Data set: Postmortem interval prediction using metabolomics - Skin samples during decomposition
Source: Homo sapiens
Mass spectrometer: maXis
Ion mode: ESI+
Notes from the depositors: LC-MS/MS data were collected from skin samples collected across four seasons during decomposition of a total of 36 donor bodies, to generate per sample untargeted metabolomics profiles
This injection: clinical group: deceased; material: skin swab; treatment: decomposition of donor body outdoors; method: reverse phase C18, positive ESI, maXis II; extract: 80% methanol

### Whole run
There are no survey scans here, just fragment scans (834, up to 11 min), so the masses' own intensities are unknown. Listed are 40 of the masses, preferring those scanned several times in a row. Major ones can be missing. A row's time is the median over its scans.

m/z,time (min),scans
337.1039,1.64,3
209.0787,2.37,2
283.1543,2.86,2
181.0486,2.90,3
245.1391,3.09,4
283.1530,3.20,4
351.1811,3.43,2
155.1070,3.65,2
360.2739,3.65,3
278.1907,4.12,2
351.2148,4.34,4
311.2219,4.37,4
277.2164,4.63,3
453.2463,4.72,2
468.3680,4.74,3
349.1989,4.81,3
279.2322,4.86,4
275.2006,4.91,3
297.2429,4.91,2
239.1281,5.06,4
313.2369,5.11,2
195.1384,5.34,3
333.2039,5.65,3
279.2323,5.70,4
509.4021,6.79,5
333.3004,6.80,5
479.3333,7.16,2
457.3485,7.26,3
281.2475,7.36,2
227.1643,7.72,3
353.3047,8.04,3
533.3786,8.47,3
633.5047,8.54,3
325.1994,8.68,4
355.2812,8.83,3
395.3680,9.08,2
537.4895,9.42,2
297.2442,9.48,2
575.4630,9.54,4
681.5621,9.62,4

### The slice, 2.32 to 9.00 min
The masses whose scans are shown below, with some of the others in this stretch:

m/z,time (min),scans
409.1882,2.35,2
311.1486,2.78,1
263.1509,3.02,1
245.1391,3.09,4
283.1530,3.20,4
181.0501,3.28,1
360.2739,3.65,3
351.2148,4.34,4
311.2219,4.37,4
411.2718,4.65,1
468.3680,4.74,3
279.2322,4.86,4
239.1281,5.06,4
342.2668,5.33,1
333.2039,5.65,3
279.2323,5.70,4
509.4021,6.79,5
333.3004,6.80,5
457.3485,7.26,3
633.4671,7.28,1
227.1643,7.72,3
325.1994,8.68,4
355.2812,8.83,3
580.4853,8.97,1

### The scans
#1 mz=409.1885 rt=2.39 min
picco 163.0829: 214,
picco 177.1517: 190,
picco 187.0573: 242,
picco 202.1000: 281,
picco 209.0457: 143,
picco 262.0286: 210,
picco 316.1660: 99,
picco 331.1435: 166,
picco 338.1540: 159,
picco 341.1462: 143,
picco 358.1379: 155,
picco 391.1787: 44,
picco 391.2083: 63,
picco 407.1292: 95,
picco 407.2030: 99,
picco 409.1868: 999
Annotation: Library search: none. Tentative formulas, best first: C19H29N4O4S+ 0.14. Losses from the precursor: H2O to 391.1787, C6H6 to 331.1435.

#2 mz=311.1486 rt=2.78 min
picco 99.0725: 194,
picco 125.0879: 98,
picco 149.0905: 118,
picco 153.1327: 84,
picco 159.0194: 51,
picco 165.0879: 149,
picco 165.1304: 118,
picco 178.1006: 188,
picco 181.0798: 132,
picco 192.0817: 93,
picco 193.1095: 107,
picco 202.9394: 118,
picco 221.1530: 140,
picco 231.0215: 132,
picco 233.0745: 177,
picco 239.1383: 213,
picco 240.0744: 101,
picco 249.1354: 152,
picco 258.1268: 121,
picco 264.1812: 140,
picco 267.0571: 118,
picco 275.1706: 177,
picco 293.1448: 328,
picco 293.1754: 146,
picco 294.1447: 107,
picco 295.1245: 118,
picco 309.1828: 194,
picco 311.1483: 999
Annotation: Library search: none. No confident formula. Losses from the precursor: HCl to 275.1706. Low-mass fragments fit 149.0905 C5H13N2O3+.

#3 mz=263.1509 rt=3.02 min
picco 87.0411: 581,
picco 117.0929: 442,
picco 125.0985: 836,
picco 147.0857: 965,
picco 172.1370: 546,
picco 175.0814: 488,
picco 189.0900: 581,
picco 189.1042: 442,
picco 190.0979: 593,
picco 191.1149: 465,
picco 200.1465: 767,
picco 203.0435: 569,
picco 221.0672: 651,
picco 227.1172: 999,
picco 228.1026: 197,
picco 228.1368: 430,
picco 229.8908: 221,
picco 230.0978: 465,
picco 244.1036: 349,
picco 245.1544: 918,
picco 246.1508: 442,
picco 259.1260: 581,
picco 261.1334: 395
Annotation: Tentative composition C12H23O6+. This scan alone may not settle the call. Some main peaks are unassigned, so the spectrum may be mixed.

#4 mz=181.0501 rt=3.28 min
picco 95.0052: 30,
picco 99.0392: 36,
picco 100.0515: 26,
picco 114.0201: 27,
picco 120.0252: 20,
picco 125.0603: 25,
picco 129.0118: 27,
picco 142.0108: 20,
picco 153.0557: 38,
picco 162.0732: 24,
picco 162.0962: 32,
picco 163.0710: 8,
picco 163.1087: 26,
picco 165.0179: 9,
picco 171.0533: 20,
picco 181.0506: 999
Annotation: Tentative composition C9H9O4+. Possibly formed in the source.

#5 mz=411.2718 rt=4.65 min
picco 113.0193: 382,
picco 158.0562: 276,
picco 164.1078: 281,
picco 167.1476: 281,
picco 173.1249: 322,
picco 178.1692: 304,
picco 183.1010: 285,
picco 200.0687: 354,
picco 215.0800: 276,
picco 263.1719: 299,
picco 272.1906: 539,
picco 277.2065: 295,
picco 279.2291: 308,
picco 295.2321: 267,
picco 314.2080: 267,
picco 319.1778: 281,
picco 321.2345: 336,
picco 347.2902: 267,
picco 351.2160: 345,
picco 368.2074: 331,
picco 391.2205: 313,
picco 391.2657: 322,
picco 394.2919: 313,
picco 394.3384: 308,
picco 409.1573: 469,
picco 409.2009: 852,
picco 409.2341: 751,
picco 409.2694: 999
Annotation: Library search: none. No confident formula. Losses from the precursor: HF to 391.2657, C5H8O4 to 279.2291.

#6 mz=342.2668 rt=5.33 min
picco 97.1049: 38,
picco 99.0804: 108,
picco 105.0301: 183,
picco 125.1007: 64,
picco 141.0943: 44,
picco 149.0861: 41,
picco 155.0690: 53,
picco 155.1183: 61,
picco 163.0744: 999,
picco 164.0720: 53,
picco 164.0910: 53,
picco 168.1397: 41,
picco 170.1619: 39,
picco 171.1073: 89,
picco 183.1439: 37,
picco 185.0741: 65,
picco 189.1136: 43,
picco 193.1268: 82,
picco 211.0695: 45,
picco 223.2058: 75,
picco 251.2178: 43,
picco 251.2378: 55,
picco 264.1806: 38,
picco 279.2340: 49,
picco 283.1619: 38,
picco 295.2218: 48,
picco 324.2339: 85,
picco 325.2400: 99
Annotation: Tentative composition C19H36NO4+. This scan alone may not settle the call. Confidence 0.73.

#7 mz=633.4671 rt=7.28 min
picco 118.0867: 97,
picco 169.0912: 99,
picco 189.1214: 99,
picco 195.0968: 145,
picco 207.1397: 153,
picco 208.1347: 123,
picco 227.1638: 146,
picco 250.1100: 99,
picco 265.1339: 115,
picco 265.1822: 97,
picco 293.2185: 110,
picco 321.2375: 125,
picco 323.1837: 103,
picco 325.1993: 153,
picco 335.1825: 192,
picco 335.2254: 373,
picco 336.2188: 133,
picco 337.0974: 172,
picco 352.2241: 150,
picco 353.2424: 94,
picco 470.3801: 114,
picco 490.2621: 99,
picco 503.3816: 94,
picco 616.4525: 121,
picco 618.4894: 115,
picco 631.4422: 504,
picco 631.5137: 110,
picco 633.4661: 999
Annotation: Tentative composition C36H66NaO7+. This spectrum alone may not be enough to confirm it.

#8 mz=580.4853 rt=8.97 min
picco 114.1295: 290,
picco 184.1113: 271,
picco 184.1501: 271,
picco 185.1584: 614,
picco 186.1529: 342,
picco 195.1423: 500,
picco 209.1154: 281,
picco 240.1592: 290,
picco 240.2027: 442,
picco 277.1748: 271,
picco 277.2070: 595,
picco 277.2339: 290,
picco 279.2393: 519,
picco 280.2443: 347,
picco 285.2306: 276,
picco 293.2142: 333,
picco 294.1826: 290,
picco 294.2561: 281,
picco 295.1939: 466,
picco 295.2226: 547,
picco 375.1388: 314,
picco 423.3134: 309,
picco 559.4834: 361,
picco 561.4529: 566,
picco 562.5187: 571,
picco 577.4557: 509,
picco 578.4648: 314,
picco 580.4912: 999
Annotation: Tentative composition C35H66NO5+. This scan alone may not settle the call. Some main peaks are unassigned, so the spectrum may be mixed.

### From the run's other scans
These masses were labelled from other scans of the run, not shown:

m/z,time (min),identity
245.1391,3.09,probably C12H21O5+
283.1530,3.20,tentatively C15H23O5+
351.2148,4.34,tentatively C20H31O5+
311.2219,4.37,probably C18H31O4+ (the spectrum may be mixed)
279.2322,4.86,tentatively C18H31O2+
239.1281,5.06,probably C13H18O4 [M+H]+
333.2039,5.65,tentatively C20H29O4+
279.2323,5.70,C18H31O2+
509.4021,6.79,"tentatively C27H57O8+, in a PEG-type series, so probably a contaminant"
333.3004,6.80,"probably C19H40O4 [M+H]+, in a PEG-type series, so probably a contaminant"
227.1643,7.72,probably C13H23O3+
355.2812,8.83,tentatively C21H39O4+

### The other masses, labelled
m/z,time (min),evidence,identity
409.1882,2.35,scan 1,unlabelled
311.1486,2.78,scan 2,unlabelled
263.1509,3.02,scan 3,tentatively C12H23O6+ (the spectrum may be mixed)
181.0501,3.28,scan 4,tentatively C9H9O4+
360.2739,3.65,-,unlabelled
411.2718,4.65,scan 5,unlabelled
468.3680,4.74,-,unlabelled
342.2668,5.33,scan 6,tentatively C19H36NO4+
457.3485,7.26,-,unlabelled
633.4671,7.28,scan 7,tentatively C36H66NaO7+
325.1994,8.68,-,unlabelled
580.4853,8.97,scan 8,tentatively C35H66NO5+ (the spectrum may be mixed)